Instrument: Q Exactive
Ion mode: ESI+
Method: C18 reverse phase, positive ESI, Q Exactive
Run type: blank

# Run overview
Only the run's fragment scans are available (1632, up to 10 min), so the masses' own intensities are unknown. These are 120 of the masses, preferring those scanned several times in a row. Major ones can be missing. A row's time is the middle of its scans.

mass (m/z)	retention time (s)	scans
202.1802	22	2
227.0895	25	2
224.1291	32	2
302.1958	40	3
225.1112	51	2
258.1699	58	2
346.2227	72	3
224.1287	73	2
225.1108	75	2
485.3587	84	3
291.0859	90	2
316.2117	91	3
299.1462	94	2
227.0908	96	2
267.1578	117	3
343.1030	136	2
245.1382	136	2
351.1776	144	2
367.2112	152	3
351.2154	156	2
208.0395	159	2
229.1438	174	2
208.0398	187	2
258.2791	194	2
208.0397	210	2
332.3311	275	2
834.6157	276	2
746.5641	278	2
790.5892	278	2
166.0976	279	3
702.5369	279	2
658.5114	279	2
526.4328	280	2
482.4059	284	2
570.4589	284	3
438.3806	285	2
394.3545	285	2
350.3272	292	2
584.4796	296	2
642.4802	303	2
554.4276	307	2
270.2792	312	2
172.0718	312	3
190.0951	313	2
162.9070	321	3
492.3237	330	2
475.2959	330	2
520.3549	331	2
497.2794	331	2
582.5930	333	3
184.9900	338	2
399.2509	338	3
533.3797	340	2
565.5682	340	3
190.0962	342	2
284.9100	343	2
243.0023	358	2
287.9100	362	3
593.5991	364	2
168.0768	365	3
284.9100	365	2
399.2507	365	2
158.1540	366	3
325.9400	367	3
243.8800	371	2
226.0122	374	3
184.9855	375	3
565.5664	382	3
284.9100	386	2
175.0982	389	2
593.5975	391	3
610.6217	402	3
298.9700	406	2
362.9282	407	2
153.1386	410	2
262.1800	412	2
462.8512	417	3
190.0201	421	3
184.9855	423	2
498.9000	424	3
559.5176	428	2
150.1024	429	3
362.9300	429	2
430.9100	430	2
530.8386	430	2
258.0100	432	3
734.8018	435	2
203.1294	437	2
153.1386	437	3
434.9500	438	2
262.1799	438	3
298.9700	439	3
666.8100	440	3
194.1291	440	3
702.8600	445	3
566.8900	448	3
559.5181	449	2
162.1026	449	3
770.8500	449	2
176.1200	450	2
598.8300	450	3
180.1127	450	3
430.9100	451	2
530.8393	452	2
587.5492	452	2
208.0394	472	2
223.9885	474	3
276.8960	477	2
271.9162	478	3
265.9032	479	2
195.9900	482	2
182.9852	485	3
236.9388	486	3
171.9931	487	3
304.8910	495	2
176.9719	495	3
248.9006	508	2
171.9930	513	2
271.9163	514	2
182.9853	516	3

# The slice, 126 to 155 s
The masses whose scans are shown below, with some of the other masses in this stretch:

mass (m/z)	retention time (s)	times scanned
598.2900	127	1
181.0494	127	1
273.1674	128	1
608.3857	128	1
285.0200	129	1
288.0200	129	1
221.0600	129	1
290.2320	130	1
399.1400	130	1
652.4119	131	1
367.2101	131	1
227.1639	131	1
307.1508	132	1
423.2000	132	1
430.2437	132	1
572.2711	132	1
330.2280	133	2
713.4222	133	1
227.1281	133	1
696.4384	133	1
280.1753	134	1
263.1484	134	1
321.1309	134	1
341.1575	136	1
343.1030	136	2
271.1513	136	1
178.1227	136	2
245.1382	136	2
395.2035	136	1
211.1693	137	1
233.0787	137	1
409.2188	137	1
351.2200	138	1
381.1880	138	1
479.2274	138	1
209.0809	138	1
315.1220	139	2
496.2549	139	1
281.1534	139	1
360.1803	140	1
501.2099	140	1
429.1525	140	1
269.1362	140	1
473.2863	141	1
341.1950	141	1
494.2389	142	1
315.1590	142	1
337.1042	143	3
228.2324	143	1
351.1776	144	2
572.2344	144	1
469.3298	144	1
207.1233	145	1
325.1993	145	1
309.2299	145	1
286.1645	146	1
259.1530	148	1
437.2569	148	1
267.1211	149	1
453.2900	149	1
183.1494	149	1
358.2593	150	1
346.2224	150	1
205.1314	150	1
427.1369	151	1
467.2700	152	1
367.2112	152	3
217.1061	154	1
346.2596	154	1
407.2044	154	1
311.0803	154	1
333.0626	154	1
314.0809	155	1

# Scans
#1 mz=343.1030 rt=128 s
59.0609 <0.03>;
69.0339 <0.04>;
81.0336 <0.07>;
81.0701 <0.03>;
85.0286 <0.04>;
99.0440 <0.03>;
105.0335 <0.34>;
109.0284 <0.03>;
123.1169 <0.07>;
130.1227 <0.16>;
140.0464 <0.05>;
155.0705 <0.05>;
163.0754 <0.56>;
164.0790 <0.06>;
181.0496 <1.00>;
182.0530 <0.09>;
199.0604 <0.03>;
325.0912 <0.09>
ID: Tentatively COc1cc(C(=O)OCC2OC(O)C(O)C(O)C2O)cc(OC)c1O or a related isomer (C15H20O10, [M+H-H2O]+). Confidence 0.54.
Peaks:
- 81.0336 = C5H5O+
- 85.0286 = C4H5O2+
- 105.0335 = C7H5O+
- 123.1169 = C9H15+
- 155.0705 = C8H11O3+
- 163.0754 = C10H11O2+
- 181.0496 = C9H9O4+
- 325.0912 = C15H17O8+ (H2O lost)

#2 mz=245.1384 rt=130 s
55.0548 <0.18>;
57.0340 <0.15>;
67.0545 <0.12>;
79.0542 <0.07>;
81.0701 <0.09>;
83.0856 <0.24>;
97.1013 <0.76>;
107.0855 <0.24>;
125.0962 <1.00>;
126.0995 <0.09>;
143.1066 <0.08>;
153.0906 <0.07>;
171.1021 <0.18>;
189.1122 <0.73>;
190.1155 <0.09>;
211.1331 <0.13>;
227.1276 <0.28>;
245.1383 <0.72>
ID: Ion formula C12H21O5+; adduct and structure open. Confidence 0.99.
Peaks:
- 55.0548 = C4H7+
- 57.0340 = C3H5O+
- 67.0545 = C5H7+
- 79.0542 = C6H7+
- 81.0701 = C6H9+
- 83.0856 = C6H11+
- 97.1013 = C7H13+
- 107.0855 = C8H11+
- 125.0962 = C8H13O+
- 143.1066 = C8H15O2+
- 153.0906 = C9H13O2+ (C3H8O3 lost)
- 171.1021 = C9H15O3+ (C3H6O2 lost)
- 189.1122 = C9H17O4+ (C3H4O lost)
- 227.1276 = C12H19O4+ (H2O lost)
- 245.1383 = C12H21O5+ (precursor)

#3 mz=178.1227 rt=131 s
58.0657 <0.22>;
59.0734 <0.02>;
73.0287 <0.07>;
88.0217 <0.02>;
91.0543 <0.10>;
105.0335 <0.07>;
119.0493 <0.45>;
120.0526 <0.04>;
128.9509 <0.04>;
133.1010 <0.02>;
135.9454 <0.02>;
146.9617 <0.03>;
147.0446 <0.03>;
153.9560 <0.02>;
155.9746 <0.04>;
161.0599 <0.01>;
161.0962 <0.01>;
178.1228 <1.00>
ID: Ion formula C11H16NO+; adduct and structure open. Confidence 1.00.
Peaks:
- 58.0657 = C3H8N+
- 91.0543 = C7H7+ (C4H9NO lost)
- 105.0335 = C7H5O+ (C4H11N lost)
- 119.0493 = C8H7O+ (C3H9N lost)
- 178.1228 = C11H16NO+ (precursor)
Candidates for C11H16NO [M]+, with the chance of each:
- (2-formylphenyl)methyl-trimethylazanium, C[N+](C)(C)Cc1ccccc1C=O, p=0.16
- trimethyl(phenacyl)azanium, C[N+](C)(C)CC(=O)c1ccccc1, p=0.09
- (3-formylphenyl)methyl-trimethylazanium, C[N+](C)(C)Cc1cccc(C=O)c1, p=0.06
- something else, p=0.69

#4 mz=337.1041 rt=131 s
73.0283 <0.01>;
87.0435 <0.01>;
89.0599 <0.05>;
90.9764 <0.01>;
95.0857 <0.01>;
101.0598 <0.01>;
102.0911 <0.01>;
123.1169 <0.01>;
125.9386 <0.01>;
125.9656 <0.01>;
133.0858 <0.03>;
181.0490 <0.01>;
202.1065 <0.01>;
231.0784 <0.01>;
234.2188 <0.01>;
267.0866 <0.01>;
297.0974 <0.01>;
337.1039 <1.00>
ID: By mass alone: 123.1169 C9H15+, 95.0857 C7H11+, 89.0599 C4H9O2+, 87.0435 C4H7O2+, 73.0283 C3H5O2+. Often a marker: 89.0599 (polyethylene glycol unit); isomers are possible. Formula candidates: C15H17N2O7+ 0.11.

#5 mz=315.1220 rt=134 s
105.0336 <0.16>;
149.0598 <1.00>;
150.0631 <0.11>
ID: [M+H]+ of C18H18O5, probably Diethylene glycol dibenzoate, O=C(OCCOCCOC(=O)c1ccccc1)c1ccccc1. Confidence 0.84.
Peaks:
- 105.0336 = C7H5O+ benzoyl
- 149.0598 = C9H9O2+
Candidates for C18H18O5 [M+H]+, with the chance of each:
- Diethylene glycol dibenzoate, O=C(OCCOCCOC(=O)c1ccccc1)c1ccccc1, p=0.84
- something else, p=0.16

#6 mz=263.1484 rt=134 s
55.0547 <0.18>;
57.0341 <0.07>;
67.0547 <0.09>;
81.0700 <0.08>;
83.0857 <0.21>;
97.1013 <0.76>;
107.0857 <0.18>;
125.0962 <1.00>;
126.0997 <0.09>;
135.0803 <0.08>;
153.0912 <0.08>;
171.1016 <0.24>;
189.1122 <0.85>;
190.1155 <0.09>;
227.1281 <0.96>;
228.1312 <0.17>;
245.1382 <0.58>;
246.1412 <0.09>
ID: [M+H]+ of C12H22O6. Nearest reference: MG 9:1;O2; the fit is partial.
Peaks:
- 55.0547 = C4H7+
- 57.0341 = C3H5O+
- 67.0547 = C5H7+
- 81.0700 = C6H9+
- 83.0857 = C6H11+
- 97.1013 = C7H13+
- 107.0857 = C8H11+
- 125.0962 = C8H13O+
- 135.0803 = C9H11O+
- 153.0912 = C9H13O2+
- 171.1016 = C9H15O3+ (C3H8O3 lost)
- 189.1122 = C9H17O4+ (C3H6O2 lost)
- 227.1281 = C12H19O4+ (2 H2O lost)
- 245.1382 = C12H21O5+ (H2O lost)

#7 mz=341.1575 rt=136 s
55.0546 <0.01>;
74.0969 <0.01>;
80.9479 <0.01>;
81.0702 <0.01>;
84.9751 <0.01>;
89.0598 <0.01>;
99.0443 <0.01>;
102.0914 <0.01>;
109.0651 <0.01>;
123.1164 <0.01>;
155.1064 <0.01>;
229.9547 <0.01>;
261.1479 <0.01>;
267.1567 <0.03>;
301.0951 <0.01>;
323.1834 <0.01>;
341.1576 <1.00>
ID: Best ion formula, uncertain: C15H26NaO7+. Another ion of the same compound would help confirm this. Confidence 0.59.
Peaks:
- 55.0546 = C4H7+
- 81.0702 = C6H9+
- 89.0598 = C4H9O2+
- 99.0443 = C5H7O2+
- 109.0651 = C7H9O+
- 123.1164 = C9H15+
- 155.1064 = C9H15O2+
- 261.1479 = C14H22NaO3+ (CH4O4 lost)
- 267.1567 = C13H24NaO4+ (C2H2O3 lost)
- 341.1576 = C15H26NaO7+ (precursor)

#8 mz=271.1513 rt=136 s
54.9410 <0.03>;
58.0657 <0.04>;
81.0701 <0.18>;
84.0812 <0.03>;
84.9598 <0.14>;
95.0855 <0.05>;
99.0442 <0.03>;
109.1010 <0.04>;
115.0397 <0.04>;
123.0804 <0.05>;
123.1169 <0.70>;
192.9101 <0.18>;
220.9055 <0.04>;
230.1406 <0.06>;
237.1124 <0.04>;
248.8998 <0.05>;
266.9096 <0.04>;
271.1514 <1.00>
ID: C12H24NaO5+; most likely C12H24O5 as [M+Na]+. No structure assigned. A better scan would help confirm this. Confidence 0.83.
Peaks:
- 81.0701 = C6H9+
- 95.0855 = C7H11+
- 99.0442 = C5H7O2+
- 109.1010 = C8H13+
- 115.0397 = C5H7O3+
- 123.0804 = C8H11O+
- 123.1169 = C9H15+
- 271.1514 = C12H24NaO5+ (precursor)

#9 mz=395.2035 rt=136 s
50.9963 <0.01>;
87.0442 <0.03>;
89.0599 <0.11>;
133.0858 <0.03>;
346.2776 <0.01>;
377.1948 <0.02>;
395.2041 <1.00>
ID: C19H32NaO7+; most likely C19H32O7 as [M+Na]+. No structure assigned. Another ion of the same compound would help confirm this. Confidence 0.88.
Peaks:
- 87.0442 = C4H7O2+
- 89.0599 = C4H9O2+
- 133.0858 = C6H13O3+
- 377.1948 = C19H30NaO6+ (H2O lost)
- 395.2041 = C19H32NaO7+ (precursor)

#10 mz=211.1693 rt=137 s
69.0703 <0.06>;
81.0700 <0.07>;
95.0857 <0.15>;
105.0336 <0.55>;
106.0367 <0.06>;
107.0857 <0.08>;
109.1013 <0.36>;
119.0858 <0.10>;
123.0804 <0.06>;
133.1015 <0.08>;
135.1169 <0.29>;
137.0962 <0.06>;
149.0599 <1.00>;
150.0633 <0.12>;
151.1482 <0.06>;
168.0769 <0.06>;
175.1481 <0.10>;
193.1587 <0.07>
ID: C13H23O2+; most likely C13H22O2 as [M+H]+. No structure assigned.

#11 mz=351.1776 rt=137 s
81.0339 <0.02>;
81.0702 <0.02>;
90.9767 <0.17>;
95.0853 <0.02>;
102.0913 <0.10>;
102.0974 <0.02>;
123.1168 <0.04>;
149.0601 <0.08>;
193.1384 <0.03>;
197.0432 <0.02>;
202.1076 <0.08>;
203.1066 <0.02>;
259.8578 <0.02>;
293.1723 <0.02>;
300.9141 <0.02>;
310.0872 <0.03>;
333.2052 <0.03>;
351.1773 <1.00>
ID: Best ion formula, uncertain: C17H28NaO6+. A better scan would help confirm this.

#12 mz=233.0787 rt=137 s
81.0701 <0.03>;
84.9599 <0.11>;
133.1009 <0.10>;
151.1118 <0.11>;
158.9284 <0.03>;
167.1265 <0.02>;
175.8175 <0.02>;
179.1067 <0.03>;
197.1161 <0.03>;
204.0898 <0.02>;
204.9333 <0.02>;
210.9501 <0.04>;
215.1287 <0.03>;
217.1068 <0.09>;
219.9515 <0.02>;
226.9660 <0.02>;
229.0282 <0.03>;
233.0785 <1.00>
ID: Ion formula C11H14NaO4+; adduct and structure open. Another ion of the same compound would help confirm this.

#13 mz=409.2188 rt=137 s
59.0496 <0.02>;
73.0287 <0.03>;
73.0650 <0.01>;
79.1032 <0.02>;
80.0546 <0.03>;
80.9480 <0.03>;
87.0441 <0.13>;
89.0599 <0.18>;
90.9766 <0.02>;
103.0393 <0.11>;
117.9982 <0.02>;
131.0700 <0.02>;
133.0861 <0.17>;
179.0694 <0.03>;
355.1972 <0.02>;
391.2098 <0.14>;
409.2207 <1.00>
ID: C20H34NaO7+; most likely C20H34O7 as [M+Na]+. No structure assigned. Confidence 0.75.
Peaks:
- 59.0496 = C3H7O+
- 73.0287 = C3H5O2+
- 73.0650 = C4H9O+
- 87.0441 = C4H7O2+
- 89.0599 = C4H9O2+
- 103.0393 = C4H7O3+
- 131.0700 = C6H11O3+
- 133.0861 = C6H13O3+
- 179.0694 = C10H11O3+
- 391.2098 = C20H32NaO6+ (H2O lost)
- 409.2207 = C20H34NaO7+ (precursor)

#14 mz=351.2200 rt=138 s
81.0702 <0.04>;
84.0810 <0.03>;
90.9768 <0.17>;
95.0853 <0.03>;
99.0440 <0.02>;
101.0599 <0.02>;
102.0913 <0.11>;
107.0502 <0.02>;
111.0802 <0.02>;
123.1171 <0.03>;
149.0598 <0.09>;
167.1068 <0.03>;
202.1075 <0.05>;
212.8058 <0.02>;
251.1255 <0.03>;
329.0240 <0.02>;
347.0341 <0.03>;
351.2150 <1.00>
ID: By mass alone: 123.1171 C9H15+, 107.0502 C7H7O+, 95.0853 C7H11+, 84.0810 C5H10N+, 81.0702 C6H9+. Often a marker: 84.0810 (lysine or pipecolate immonium); isomers are possible.

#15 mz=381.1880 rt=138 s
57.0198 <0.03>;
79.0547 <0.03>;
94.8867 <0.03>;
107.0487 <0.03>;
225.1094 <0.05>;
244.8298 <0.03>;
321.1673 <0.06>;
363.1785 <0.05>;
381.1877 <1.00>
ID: C18H30NaO7+; most likely C18H30O7 as [M+Na]+. No structure assigned. Confidence 0.78.
Peaks:
- 79.0547 = C6H7+
- 107.0487 = C7H7O+
- 225.1094 = C10H18NaO4+
- 321.1673 = C16H26NaO5+ (C2H4O2 lost)
- 363.1785 = C18H28NaO6+ (H2O lost)
- 381.1877 = C18H30NaO7+ (precursor)

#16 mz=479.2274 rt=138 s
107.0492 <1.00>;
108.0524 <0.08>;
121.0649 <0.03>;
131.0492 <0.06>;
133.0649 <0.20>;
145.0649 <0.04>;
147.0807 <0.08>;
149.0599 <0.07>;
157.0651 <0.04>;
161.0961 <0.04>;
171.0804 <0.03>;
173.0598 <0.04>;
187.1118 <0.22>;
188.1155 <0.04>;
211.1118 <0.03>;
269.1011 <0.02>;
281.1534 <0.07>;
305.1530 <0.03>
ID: Tentatively OCC1OC(OC(CCc2ccc(O)cc2)CC(O)CCc2ccc(O)cc2)C(O)C(O)C1O or a related isomer (C25H34O9, [M+H]+). Confidence 0.51.
Peaks:
- 107.0492 = C7H7O+
- 131.0492 = C9H7O+
- 133.0649 = C9H9O+
- 147.0807 = C10H11O+
- 149.0599 = C9H9O2+
- 161.0961 = C11H13O+
- 173.0598 = C11H9O2+
- 187.1118 = C13H15O+
- 281.1534 = C19H21O2+
Candidates for C25H34O9 [M+H]+, with the chance of each:
- OCC1OC(OC(CCc2ccc(O)cc2)CC(O)CCc2ccc(O)cc2)C(O)C(O)C1O, p=0.19
- something else, p=0.81

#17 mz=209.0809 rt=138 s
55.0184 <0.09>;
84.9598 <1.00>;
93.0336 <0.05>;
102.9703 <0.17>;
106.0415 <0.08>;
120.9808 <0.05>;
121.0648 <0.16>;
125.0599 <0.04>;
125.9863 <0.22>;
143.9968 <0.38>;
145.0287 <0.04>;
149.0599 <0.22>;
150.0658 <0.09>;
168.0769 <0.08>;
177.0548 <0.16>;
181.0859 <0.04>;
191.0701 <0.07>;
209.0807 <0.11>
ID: Ion formula C11H13O4+; adduct and structure open. A better scan would help confirm this. Some main peaks are unassigned, so the spectrum may be mixed.

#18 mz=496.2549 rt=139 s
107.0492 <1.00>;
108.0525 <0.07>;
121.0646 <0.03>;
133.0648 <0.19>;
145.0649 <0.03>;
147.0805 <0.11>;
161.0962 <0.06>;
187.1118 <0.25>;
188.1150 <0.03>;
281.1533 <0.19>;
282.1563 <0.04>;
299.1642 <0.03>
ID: Elutes with scan 16, and the two masses fit one molecule, C25H34O9, as [M+H]+ there and [M+NH4]+ here. Tentatively OCC1OC(OC(CCc2ccc(O)cc2)CC(O)CCc2ccc(O)cc2)C(O)C(O)C1O or a related isomer (C25H34O9, [M+NH4]+). Confidence 0.52.
Peaks:
- 107.0492 = C7H7O+
- 133.0648 = C9H9O+
- 147.0805 = C10H11O+
- 161.0962 = C11H13O+
- 187.1118 = C13H15O+

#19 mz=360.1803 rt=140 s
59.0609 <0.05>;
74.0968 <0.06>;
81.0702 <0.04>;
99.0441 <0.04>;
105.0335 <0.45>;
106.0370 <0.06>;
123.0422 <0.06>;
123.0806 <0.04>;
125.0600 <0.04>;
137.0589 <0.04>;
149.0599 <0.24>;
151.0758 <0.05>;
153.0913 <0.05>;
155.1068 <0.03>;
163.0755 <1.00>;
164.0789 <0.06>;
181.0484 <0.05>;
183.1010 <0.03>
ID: C20H26NO5+; most likely C20H22O5 as [M+NH4]+. No structure assigned. Confidence 0.90. Likely class: Benzene and substituted derivatives.
Peaks:
- 81.0702 = C6H9+
- 99.0441 = C5H7O2+
- 105.0335 = C7H5O+
- 125.0600 = C7H9O2+
- 149.0599 = C9H9O2+
- 151.0758 = C9H11O2+
- 153.0913 = C9H13O2+
- 163.0755 = C10H11O2+

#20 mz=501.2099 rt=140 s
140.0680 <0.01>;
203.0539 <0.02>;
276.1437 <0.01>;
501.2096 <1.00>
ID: Comes out with scan 16, and together they fit one molecule, C25H34O9, as [M+H]+ there and [M+Na]+ here. That would make the ion C25H34NaO9+.

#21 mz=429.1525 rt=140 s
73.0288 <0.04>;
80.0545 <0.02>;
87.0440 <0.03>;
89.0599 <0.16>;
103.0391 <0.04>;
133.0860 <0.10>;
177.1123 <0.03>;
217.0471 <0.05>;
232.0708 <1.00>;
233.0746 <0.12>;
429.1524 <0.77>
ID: Tentatively COc1cc(C(O)C(CO)Oc2c(OC)cc(C=CCO)cc2OC)ccc1O (C21H26O8, [M+Na]+). Confidence 0.57.
Peaks:
- 89.0599 = C4H9O2+
- 133.0860 = C6H13O3+
- 217.0471 = C10H10NaO4+
- 232.0708 = C11H13NaO4+•
- 429.1524 = C21H26NaO8+ (precursor)
Candidates for C21H26O8 [M+Na]+, with the chance of each:
- COc1cc(C(O)C(CO)Oc2c(OC)cc(C=CCO)cc2OC)ccc1O, p=0.57
- COc1ccc(C(O)C(CO)Oc2c(OC)cc(C=CCO)cc2OC)cc1O, p=0.04
- something else, p=0.39

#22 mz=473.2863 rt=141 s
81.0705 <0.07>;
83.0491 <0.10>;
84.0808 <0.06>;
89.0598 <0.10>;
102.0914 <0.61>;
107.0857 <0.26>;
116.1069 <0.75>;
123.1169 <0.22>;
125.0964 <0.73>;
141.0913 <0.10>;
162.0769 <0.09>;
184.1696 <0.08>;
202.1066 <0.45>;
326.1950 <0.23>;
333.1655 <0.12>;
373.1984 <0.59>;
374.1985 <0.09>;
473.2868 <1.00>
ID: By mass alone: 141.0913 C8H13O2+, 123.1169 C9H15+, 107.0857 C8H11+, 89.0598 C4H9O2+, 84.0808 C5H10N+, 81.0705 C6H9+. Formula candidates: C23H41N2O8+ 0.17.

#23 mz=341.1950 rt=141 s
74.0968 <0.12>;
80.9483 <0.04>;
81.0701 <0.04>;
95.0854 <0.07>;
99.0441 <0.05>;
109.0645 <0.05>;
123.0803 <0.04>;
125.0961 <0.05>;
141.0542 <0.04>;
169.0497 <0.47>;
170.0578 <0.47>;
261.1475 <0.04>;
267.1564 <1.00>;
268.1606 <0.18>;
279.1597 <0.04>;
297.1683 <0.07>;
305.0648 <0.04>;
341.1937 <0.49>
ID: Best ion formula, uncertain: C18H29O6+. Another ion of the same compound would help confirm this.

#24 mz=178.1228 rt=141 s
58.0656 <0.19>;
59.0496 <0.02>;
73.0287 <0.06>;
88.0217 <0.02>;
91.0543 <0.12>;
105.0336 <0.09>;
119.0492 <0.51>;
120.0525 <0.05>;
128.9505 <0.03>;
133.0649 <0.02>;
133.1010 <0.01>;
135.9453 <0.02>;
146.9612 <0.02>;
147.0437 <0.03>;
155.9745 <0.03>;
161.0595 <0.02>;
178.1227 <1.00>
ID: C11H16NO+; most likely C11H16NO as [M]+. No structure assigned. Confidence 0.83.
Peaks:
- 58.0656 = C3H8N+
- 91.0543 = C7H7+ (C4H9NO lost)
- 105.0336 = C7H5O+ (C4H11N lost)
- 119.0492 = C8H7O+ (C3H9N lost)
- 133.0649 = C9H9O+ (C2H7N lost)
- 178.1227 = C11H16NO+ (precursor)
Candidates for C11H16NO [M]+, with the chance of each:
- trimethyl(phenacyl)azanium, C[N+](C)(C)CC(=O)c1ccccc1, p=0.52
- something else, p=0.48

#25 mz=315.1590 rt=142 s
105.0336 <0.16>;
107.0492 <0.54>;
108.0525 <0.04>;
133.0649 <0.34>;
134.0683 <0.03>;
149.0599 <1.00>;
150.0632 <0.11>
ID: [M+H]+ of C19H22O4; probably Platyphyllonol, O=C(CCc1ccc(O)cc1)CC(O)CCc1ccc(O)cc1 or a near isomer. Confidence 0.84. Likely class: Diarylheptanoids.
Peaks:
- 105.0336 = C7H5O+
- 107.0492 = C7H7O+
- 133.0649 = C9H9O+
- 149.0599 = C9H9O2+
Candidates for C19H22O4 [M+H]+, with the chance of each:
- Platyphyllonol, O=C(CCc1ccc(O)cc1)CC(O)CCc1ccc(O)cc1, p=0.36
- something else, p=0.64

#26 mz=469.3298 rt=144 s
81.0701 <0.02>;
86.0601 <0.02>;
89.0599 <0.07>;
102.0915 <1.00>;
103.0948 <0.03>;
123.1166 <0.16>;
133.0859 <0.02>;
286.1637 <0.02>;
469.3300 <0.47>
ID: Best ion formula, uncertain: C25H45N2O6+. Confidence 0.52.
Peaks:
- 102.0915 = C5H12NO+
- 123.1166 = C9H15+
- 469.3300 = C25H45N2O6+ (precursor)

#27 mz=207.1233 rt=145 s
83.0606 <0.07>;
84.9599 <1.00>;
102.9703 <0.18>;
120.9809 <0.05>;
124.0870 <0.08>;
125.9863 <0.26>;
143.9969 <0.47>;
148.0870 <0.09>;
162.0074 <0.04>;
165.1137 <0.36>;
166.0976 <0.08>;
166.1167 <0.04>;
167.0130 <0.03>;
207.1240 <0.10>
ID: Best ion formula, uncertain: C9H19O5+. Another ion of the same compound would help confirm this. Some main peaks are unassigned, so the spectrum may be mixed.

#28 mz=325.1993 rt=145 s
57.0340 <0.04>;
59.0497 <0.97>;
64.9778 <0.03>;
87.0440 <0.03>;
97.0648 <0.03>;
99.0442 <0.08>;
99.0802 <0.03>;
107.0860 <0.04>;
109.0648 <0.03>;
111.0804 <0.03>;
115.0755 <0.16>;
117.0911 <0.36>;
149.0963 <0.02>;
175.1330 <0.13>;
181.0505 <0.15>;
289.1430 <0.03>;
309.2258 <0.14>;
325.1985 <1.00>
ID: By mass alone: 59.0497 C3H7O+. Formula candidates: C18H29O5+ 0.28.

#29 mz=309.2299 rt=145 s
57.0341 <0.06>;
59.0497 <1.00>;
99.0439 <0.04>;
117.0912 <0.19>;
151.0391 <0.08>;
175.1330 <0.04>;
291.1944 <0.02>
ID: By mass alone: 59.0497 C3H7O+, 57.0341 C3H5O+.

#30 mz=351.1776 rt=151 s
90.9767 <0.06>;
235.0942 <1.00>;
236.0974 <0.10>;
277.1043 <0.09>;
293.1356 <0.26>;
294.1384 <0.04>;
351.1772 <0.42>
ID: C17H28NaO6+; most likely C17H28O6 as [M+Na]+. No structure assigned. Confidence 0.88.
Peaks:
- 235.0942 = C11H16NaO4+
- 277.1043 = C13H18NaO5+ (C4H10O lost)
- 293.1356 = C14H22NaO5+ (C3H6O lost)
- 351.1772 = C17H28NaO6+ (precursor)

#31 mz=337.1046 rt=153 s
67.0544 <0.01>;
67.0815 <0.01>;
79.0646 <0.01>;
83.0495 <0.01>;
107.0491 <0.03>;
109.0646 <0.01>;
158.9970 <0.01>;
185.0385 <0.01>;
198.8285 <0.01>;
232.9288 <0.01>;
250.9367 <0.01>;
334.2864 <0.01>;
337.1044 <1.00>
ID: C18H18NaO5+; most likely C18H18O5 as [M+Na]+. No structure assigned. Confidence 0.93.
Peaks:
- 67.0544 = C5H7+
- 83.0495 = C5H7O+
- 107.0491 = C7H7O+
- 109.0646 = C7H9O+
- 337.1044 = C18H18NaO5+ (precursor)

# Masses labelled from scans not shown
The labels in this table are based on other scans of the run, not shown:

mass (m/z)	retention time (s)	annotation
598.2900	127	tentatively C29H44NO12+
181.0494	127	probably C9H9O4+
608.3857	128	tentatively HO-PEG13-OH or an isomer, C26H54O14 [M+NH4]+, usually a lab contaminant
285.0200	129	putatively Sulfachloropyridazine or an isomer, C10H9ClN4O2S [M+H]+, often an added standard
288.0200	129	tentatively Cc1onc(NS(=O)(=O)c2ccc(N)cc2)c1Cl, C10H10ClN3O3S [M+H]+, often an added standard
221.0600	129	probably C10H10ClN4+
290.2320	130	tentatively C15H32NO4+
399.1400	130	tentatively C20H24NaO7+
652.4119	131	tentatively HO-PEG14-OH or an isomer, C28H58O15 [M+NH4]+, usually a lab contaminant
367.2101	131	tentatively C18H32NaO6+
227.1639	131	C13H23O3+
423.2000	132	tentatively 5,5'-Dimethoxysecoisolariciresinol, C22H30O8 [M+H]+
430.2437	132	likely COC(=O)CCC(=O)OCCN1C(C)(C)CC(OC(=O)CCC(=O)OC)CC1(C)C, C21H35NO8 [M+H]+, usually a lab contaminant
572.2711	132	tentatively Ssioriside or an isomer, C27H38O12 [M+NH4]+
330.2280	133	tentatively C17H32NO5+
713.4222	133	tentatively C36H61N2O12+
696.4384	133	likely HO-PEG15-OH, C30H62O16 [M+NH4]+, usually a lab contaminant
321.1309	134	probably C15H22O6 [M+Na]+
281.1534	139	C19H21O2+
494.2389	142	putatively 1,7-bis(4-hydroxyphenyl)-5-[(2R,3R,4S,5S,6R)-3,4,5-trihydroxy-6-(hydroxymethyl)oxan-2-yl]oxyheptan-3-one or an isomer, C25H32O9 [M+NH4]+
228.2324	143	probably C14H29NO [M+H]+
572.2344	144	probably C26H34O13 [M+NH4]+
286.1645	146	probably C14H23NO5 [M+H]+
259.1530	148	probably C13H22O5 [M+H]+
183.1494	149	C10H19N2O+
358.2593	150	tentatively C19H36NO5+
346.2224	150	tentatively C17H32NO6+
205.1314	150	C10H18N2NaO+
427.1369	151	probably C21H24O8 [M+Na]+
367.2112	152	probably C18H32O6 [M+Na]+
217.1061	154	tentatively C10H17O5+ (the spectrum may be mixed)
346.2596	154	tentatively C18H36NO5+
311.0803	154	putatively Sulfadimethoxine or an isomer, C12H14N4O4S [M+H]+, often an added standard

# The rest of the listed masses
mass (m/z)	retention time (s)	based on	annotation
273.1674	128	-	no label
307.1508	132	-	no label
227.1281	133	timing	probably [M+H-2H2O]+ of the molecule that gives 263.1484 (tentatively MG 9:1;O2 or an isomer)
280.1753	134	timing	probably [M+NH4]+ of the molecule that gives 263.1484 (tentatively MG 9:1;O2 or an isomer)
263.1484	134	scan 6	tentatively MG 9:1;O2 or an isomer, C12H22O6 [M+H]+
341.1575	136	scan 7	tentatively C15H26NaO7+
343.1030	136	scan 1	tentatively COc1cc(C(=O)OCC2OC(O)C(O)C(O)C2O)cc(OC)c1O or an isomer, C15H20O10 [M+H-H2O]+
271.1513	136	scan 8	probably C12H24O5 [M+Na]+
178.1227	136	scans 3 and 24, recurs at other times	probably C11H16NO [M]+ (perhaps background, or a peak's tail)
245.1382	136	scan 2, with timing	probably [M+H-H2O]+ of the molecule that gives 263.1484 (tentatively MG 9:1;O2 or an isomer)
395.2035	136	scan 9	probably C19H32O7 [M+Na]+
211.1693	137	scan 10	probably C13H22O2 [M+H]+
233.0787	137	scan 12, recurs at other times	probably C11H14NaO4+ (perhaps background, or a peak's tail)
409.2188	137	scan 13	probably C20H34O7 [M+Na]+
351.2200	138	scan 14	no label
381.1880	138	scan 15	probably C18H30O7 [M+Na]+
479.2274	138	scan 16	tentatively OCC1OC(OC(CCc2ccc(O)cc2)CC(O)CCc2ccc(O)cc2)C(O)C(O)C1O or an isomer, C25H34O9 [M+H]+
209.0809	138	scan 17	probably C11H13O4+ (the spectrum may be mixed)
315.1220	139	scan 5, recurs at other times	likely Diethylene glycol dibenzoate, C18H18O5 [M+H]+, usually a lab contaminant (perhaps background, or a peak's tail)
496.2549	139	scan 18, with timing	probably [M+NH4]+ of the molecule that gives 479.2274 (C25H34O9)
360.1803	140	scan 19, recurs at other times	probably C20H22O5 [M+NH4]+ (perhaps background, or a peak's tail)
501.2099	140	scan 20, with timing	probably [M+Na]+ of the molecule that gives 479.2274 (C25H34O9)
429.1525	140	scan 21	tentatively COc1cc(C(O)C(CO)Oc2c(OC)cc(C=CCO)cc2OC)ccc1O, C21H26O8 [M+Na]+
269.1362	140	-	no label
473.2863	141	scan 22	no label
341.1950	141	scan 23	tentatively C18H29O6+
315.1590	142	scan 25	likely Platyphyllonol or an isomer, C19H22O4 [M+H]+
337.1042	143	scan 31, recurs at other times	probably C18H18O5 [M+Na]+ (perhaps background, or a peak's tail)
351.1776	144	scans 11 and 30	probably C17H28O6 [M+Na]+
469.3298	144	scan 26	tentatively C25H45N2O6+
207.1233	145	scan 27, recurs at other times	tentatively C9H19O5+ (the spectrum may be mixed) (perhaps background, or a peak's tail)
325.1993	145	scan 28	no label
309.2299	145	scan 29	no label
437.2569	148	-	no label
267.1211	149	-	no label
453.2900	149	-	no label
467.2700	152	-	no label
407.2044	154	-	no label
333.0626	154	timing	probably [M+Na]+ of the molecule that gives 311.0803 (putatively Sulfadimethoxine or an isomer), often an added standard
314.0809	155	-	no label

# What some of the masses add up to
- At 134 s, 4 masses probably come from one molecule, tentatively MG 9:1;O2 or an isomer (C12H22O6): 263.1484 [M+H]+, 280.1753 [M+NH4]+, 245.1382 [M+H-H2O]+ and 227.1281 [M+H-2H2O]+.
- At 138 s, 3 masses probably come from one molecule, tentatively OCC1OC(OC(CCc2ccc(O)cc2)CC(O)CCc2ccc(O)cc2)C(O)C(O)C1O or an isomer (C25H34O9): 479.2274 [M+H]+, 501.2099 [M+Na]+ and 496.2549 [M+NH4]+.
- At 154 s, 2 masses probably come from one molecule, putatively Sulfadimethoxine or an isomer (C12H14N4O4S), often an added standard: 311.0803 [M+H]+ and 333.0626 [M+Na]+.